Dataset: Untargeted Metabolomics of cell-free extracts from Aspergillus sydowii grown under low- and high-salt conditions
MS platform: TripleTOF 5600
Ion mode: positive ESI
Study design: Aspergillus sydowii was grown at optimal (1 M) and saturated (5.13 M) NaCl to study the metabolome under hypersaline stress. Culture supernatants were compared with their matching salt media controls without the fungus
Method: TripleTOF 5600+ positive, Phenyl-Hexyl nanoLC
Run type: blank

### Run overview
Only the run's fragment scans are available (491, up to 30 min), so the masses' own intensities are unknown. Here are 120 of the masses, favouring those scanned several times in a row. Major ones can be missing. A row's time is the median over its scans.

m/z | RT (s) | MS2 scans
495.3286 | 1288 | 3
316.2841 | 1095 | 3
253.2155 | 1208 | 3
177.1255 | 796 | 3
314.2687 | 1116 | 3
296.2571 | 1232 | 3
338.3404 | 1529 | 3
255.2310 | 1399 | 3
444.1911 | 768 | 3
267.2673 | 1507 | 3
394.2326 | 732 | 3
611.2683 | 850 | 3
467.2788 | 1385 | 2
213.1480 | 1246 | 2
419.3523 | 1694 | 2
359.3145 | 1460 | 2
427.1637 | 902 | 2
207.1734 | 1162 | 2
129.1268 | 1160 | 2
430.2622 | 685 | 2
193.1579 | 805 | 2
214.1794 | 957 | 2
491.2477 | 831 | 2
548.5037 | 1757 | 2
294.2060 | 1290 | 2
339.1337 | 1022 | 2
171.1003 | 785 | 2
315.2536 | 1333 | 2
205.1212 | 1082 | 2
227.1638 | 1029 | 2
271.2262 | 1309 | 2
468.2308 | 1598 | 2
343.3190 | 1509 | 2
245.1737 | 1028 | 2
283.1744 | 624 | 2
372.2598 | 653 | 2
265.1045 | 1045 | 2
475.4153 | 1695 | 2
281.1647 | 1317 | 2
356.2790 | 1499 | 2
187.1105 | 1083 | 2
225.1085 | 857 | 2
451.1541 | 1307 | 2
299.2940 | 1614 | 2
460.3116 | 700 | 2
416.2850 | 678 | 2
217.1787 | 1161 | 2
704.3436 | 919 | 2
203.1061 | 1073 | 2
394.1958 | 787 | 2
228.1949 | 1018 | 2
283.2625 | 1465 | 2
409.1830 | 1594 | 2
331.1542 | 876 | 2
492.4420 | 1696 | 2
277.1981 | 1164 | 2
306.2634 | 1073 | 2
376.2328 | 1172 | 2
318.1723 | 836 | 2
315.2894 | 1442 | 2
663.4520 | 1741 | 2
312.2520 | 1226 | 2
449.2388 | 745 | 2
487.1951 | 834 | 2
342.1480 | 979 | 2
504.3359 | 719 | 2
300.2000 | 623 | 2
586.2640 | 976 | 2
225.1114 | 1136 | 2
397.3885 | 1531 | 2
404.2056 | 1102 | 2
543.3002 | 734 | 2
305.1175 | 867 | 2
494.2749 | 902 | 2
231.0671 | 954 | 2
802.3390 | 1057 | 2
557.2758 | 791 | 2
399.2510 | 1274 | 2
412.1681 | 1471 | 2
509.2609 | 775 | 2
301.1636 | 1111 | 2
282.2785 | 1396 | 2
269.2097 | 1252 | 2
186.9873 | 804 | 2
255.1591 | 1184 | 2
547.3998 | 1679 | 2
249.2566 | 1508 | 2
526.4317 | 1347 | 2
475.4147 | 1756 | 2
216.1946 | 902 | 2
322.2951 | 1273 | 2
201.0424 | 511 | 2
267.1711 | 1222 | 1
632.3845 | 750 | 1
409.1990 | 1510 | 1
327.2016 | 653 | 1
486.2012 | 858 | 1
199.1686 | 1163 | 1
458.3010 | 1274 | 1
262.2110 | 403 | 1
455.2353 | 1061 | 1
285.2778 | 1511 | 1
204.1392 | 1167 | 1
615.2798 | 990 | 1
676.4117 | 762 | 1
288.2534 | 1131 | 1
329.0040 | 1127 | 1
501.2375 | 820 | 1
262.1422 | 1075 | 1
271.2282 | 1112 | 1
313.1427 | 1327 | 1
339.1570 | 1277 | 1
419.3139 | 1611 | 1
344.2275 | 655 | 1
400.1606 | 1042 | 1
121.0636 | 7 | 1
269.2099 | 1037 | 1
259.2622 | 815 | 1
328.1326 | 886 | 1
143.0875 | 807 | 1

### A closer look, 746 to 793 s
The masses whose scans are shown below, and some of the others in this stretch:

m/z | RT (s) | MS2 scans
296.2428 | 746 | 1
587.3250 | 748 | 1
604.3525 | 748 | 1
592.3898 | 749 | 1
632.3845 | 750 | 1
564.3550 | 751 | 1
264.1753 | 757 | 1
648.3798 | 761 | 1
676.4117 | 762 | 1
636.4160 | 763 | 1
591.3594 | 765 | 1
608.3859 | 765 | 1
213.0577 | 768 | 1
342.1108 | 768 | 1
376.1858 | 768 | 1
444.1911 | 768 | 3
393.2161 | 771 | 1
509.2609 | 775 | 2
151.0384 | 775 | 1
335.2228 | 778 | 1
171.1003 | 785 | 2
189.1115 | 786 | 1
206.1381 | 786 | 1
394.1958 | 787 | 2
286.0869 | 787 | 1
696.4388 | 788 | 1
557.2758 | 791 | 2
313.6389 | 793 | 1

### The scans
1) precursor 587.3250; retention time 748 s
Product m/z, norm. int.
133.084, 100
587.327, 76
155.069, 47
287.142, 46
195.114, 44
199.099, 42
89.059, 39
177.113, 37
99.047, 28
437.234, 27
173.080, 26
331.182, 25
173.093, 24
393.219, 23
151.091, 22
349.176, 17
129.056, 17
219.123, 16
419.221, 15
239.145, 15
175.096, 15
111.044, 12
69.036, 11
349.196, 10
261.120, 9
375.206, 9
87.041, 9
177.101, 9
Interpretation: Best ion formula, uncertain: C26H51O14+. A better scan would help confirm this.

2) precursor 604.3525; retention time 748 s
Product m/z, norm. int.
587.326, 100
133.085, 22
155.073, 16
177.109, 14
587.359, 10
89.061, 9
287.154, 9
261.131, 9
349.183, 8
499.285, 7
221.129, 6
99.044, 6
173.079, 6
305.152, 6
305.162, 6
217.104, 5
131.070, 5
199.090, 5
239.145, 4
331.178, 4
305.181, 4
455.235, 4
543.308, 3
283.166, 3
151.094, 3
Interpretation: Ion C26H54NO14+, likely [M+NH4]+ of C26H50O14; structure open. Estimated probability 0.92.
Assigned peaks: 89.061: C4H9O2+; 99.044: C5H7O2+; 131.070: C6H11O3+; 133.085: C6H13O3+; 217.104: C17H13+; 239.145: C17H19O+; 305.152: C21H21O2+; 587.326: C26H51O14+ (loss of NH3)

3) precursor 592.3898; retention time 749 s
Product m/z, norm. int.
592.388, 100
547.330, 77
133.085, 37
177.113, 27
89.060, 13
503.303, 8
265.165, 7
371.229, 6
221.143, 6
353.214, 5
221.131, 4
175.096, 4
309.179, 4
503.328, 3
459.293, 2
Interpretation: Ion C26H58NO13+, likely [M+NH4]+ of C26H54O13; structure open. Estimated probability 0.81. Likely class: Organooxygen compounds.
Candidates for C26H54O13 [M+NH4]+, with the chance of each: CCOCCOCCOCCOCCOCCOCCOCCOCCOCCOCCOCCOCCO 45%; OCCOCCOCCOCCOCCOCCCCOCCOCCOCCOCCOCCOCCO 22%; none of these 33%
Assigned peaks: 89.060: C4H9O2+; 133.085: C6H13O3+; 175.096: C8H15O4+; 177.113: C8H17O4+; 221.131: C17H17+; 265.165: C12H25O6+; 371.229: C16H35O9+; 503.303: C22H47O12+ (loss of C4H11NO); 547.330: C24H51O13+ (loss of C2H7N); 592.388: C26H58NO13+ (precursor)

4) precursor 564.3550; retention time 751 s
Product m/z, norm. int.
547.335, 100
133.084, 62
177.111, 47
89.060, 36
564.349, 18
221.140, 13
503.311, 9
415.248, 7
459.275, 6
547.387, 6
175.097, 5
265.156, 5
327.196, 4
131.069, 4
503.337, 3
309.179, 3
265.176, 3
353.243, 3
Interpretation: Tentative: dodecaethylene glycol (C24H50O13, [M+NH4]+), O(CCOCCOCCOCCO)CCOCCOCCOCCOCCOCCOCCOCCO, or a close isomer. Compound class: Organic oxygen compounds > Organooxygen compounds.
Assigned peaks: 89.060: C4H9O2+; 131.069: C6H11O3+; 133.084: C6H13O3+; 175.097: C8H15O4+; 177.111: C8H17O4+; 221.140: C10H21O5+; 547.335: C24H51O13+ (loss of NH3)

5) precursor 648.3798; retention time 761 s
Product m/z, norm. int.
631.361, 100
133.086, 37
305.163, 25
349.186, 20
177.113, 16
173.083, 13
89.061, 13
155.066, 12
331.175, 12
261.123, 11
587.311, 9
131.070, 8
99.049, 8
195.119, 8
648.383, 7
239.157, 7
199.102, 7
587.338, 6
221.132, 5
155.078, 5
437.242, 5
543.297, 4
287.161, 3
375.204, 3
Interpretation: The ion is C28H58NO15+. Estimated probability 0.96.
Assigned peaks: 89.061: C4H9O2+; 131.070: C6H11O3+; 133.086: C6H13O3+; 173.083: C8H13O4+; 177.113: C8H17O4+; 195.119: C15H15+; 221.132: C17H17+; 331.175: C16H27O7+; 349.186: C16H29O8+; 543.297: C24H47O13+; 631.361: C28H55O15+ (loss of NH3); 648.383: C28H58NO15+ (precursor)

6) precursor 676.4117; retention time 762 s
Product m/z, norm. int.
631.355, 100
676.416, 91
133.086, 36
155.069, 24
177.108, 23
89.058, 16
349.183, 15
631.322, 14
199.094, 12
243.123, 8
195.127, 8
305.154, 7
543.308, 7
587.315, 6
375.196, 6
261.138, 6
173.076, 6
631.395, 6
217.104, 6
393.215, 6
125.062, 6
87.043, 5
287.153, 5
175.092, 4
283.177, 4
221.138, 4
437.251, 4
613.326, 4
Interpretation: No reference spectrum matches. Formula: undetermined. Precursor loses C2H7N to 631.355. Low-mass fragments fit 125.062 C7H9O2+, 89.058 C4H9O2+. Often a marker: 89.058 (polyethylene glycol unit); isomers are possible.

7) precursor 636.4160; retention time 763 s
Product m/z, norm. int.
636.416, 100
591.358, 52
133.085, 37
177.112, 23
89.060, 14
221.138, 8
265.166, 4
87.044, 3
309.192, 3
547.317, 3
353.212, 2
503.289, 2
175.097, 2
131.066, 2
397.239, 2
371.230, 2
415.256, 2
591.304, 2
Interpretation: Ion C28H62NO14+, likely [M+NH4]+ of C28H58O14; structure open. Estimated probability 0.73.
Candidates for C28H58O14 [M+NH4]+, with the chance of each: CCOCCOCCOCCOCCOCCOCCOCCOCCOCCOCCOCCOCCOCCO 44%; none of these 56%
Assigned peaks: 87.044: C4H7O2+; 89.060: C4H9O2+; 133.085: C6H13O3+; 175.097: C8H15O4+; 177.112: C8H17O4+; 221.138: C10H21O5+; 265.166: C12H25O6+; 309.192: C14H29O7+; 591.358: C26H55O14+ (loss of C2H7N); 636.416: C28H62NO14+ (precursor)

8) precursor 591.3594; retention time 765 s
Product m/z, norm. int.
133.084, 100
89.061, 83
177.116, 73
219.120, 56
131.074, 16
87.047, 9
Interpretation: The ion is C26H55O14+. Another ion of the same compound would help confirm this. Much of the strong signal is not assigned to this ion.

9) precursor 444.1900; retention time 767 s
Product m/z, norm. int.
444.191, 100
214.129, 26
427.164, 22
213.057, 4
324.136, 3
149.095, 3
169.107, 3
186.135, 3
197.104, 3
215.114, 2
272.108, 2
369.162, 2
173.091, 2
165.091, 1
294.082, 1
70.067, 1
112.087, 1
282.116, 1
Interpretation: Ion C18H30N5O6S+, likely [M+H]+ of C18H29N5O6S; structure open. Estimated probability 0.98. Likely class: Carboxylic acids and derivatives.
Assigned peaks: 70.067: C4H8N+; 165.091: C10H13O2+; 186.135: C7H16N5O+; 214.129: C8H16N5O2+; 215.114: C8H15N4O3+; 272.108: C11H18N3O3S+; 369.162: C16H25N4O4S+ (loss of C2H5NO2); 427.164: C18H27N4O6S+ (loss of NH3); 444.191: C18H30N5O6S+ (precursor)

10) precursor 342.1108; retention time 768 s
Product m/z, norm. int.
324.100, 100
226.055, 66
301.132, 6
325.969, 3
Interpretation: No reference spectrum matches. Candidate ion formulas, none certain: C15H21NO6P+, score 0.65; C14H20N3O5S+, score 0.23; C17H16N3O5+, score 0.09. Top candidate: [M+H]+ of C15H20NO6P. Precursor loses H2O to 324.100.

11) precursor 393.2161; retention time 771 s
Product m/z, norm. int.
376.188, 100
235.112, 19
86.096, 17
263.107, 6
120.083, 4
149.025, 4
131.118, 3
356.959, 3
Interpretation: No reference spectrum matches. Candidate ion formulas, none certain: C24H29N2O3+, score 0.61; C16H33N4O5S+, score 0.30. Assuming C24H29N2O3+: fragment formulas: 376.188 C24H26NO3+, 263.107 C18H15O2+, 235.112 C17H15O+, 120.083 C8H10N+, 86.096 C5H12N+. Precursor loses NH3 to 376.188.

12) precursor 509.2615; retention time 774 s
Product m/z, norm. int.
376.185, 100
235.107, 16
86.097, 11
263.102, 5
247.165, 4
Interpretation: Ion C24H37N4O8+, likely [M+H]+ of C24H36N4O8; structure open. Estimated probability 0.92. Likely class: Polypeptides.
Assigned peaks: 86.097: C5H12N+; 247.165: C11H23N2O4+

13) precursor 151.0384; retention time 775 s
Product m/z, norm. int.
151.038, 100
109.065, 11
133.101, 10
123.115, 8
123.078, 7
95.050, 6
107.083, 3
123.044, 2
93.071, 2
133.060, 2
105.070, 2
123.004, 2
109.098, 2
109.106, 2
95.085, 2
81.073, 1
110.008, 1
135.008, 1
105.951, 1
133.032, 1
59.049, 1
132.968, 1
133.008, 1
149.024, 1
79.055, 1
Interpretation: Best ion formula, uncertain: C8H7O3+.

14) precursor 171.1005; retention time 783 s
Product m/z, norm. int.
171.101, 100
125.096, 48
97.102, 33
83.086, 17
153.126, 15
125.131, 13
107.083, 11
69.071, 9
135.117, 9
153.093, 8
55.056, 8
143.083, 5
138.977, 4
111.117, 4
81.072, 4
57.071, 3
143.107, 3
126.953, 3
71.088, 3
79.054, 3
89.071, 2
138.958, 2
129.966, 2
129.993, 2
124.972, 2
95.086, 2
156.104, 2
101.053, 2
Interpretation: The ion is C9H15O3+. Estimated probability 1.00.
Assigned peaks: 57.071: C4H9+; 69.071: C5H9+; 79.054: C6H7+ (loss of C3H8O3); 81.072: C6H9+ (loss of C3H6O3); 83.086: C6H11+ (loss of C3H4O3); 97.102: C7H13+ (loss of C2H2O3); 125.096: C8H13O+ (loss of CH2O2); 143.107: C8H15O2+ (loss of CO); 153.093: C9H13O2+ (loss of H2O); 171.101: C9H15O3+ (precursor)

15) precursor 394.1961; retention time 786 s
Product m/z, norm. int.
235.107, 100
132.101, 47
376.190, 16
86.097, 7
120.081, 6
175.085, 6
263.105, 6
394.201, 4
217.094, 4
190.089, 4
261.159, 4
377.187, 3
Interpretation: Ion C19H28N3O6+, likely [M+H]+ of C19H27N3O6; structure open. Estimated probability 0.99. Likely class: Polypeptides.
Candidates for C19H27N3O6 [M+H]+, with the chance of each: Asp-Phe-Leu, CC(C)CC(NC(=O)C(Cc1ccccc1)NC(=O)C(N)CC(=O)O)C(=O)O 6%; Asp-Phe-Ile, CCC(C)C(NC(=O)C(Cc1ccccc1)NC(=O)C(N)CC(=O)O)C(=O)O 6%; none of these 88%
Assigned peaks: 86.097: C5H12N+; 120.081: C8H10N+; 132.101: C6H14NO2+; 175.085: C10H11N2O+; 235.107: C12H15N2O3+; 376.190: C19H26N3O5+ (loss of H2O); 394.201: C19H28N3O6+ (precursor)

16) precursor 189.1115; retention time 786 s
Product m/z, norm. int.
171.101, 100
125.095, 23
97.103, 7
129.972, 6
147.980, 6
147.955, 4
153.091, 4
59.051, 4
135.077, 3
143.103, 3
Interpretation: C9H16O4, seen as [M+H]+. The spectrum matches Azelaic acid, O=C(O)CCCCCCCC(=O)O (MSI level 2). Shorthand FA 9:1;O2. Compound class: Lipids and lipid-like molecules / Fatty Acyls.
Assigned peaks: 97.103: C7H13+ (loss of C2H4O4); 125.095: C8H13O+ (loss of CH2O2 + H2O); 153.091: C9H13O2+ (loss of 2 H2O); 171.101: C9H15O3+ (loss of H2O)

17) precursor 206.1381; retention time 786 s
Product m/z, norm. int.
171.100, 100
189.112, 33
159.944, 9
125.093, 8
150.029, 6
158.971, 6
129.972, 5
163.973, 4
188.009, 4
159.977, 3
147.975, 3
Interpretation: Appears at about the same time as scan 16, and together they fit one molecule, C9H16O4, as [M+H]+ there and [M+NH4]+ here. The ion is then C9H20NO4+.
Candidates for C9H16O4 [M+NH4]+, with the chance of each: Azelaic acid, O=C(O)CCCCCCCC(=O)O 39%; none of these 61%
Assigned peaks: 171.100: C9H15O3+ (loss of H2O + NH3); 189.112: C9H17O4+ (loss of NH3)

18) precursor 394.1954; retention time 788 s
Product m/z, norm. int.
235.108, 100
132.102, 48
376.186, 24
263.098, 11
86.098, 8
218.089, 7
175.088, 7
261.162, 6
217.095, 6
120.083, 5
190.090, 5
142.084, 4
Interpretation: Ion C19H28N3O6+, likely [M+H]+ of C19H27N3O6; structure open. Estimated probability 0.97. Likely class: Polypeptides.
Candidates for C19H27N3O6 [M+H]+, with the chance of each: Asp-Phe-Leu, CC(C)CC(NC(=O)C(Cc1ccccc1)NC(=O)C(N)CC(=O)O)C(=O)O 6%; Asp-Phe-Ile, CCC(C)C(NC(=O)C(Cc1ccccc1)NC(=O)C(N)CC(=O)O)C(=O)O 6%; none of these 88%
Assigned peaks: 86.098: C5H12N+; 120.083: C8H10N+; 132.102: C6H14NO2+; 175.088: C10H11N2O+; 235.108: C12H15N2O3+; 261.162: C15H21N2O2+; 376.186: C19H26N3O5+ (loss of H2O)

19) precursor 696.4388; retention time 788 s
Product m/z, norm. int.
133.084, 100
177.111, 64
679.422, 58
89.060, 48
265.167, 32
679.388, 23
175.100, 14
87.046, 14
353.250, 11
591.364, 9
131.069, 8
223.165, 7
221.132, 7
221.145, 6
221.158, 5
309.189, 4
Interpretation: Best ion formula, uncertain: C30H66NO16+. A better scan would help confirm this.

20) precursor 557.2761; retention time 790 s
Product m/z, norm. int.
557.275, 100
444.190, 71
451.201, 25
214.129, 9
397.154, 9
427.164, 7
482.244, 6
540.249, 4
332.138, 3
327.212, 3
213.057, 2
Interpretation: Best ion formula, uncertain: C24H41N6O7S+. Estimated probability 0.71. Likely class: Carboxylic acids and derivatives.
Assigned peaks: 427.164: C18H27N4O6S+; 444.190: C18H30N5O6S+; 482.244: C22H36N5O5S+ (loss of C2H5NO2); 540.249: C24H38N5O7S+ (loss of NH3); 557.275: C24H41N6O7S+ (precursor)

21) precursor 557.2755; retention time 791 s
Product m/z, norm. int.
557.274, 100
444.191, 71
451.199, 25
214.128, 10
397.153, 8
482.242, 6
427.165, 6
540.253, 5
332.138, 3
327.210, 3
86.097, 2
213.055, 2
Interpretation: Best ion formula, uncertain: C24H41N6O7S+. Estimated probability 0.71. Likely class: Carboxylic acids and derivatives.
Assigned peaks: 444.191: C18H30N5O6S+; 482.242: C22H36N5O5S+ (loss of C2H5NO2); 540.253: C24H38N5O7S+ (loss of NH3); 557.274: C24H41N6O7S+ (precursor)

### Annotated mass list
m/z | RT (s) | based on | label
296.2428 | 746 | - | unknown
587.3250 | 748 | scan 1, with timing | probably [M+H]+ of the molecule that gives 604.3525 (C26H50O14)
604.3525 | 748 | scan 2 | probably C26H50O14 [M+NH4]+
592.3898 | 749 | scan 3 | probably C26H54O13 [M+NH4]+, in a PEG-type series, so probably a contaminant
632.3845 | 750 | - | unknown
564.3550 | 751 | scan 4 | tentatively dodecaethylene glycol or an isomer, C24H50O13 [M+NH4]+, usually a lab contaminant
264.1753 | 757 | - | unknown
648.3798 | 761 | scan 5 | C28H58NO15+
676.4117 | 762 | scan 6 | unknown
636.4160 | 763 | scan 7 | probably C28H58O14 [M+NH4]+, in a PEG-type series, so probably a contaminant
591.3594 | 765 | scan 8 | probably C26H55O14+ (the spectrum may be mixed)
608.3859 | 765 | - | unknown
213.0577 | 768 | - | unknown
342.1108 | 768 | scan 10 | unknown
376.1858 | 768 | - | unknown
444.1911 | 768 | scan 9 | probably C18H29N5O6S [M+H]+
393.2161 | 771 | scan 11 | unknown
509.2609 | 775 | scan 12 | probably C24H36N4O8 [M+H]+
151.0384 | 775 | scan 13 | tentatively C8H7O3+
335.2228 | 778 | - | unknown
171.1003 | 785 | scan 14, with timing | probably [M+H-H2O]+ of the molecule that gives 189.1115 (putatively Azelaic acid)
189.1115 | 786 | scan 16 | putatively Azelaic acid, C9H16O4 [M+H]+
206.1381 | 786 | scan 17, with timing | probably [M+NH4]+ of the molecule that gives 189.1115 (putatively Azelaic acid)
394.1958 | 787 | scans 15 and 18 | probably C19H27N3O6 [M+H]+
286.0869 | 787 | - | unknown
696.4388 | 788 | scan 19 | tentatively C30H66NO16+
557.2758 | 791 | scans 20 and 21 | tentatively C24H41N6O7S+
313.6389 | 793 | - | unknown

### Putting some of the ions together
- At 748 s, 2 masses probably come from one molecule, C26H50O14: 604.3525 [M+NH4]+ and 587.3250 [M+H]+.
- At 786 s, 3 masses probably come from one molecule, putatively Azelaic acid (C9H16O4): 189.1115 [M+H]+, 206.1381 [M+NH4]+ and 171.1003 [M+H-H2O]+.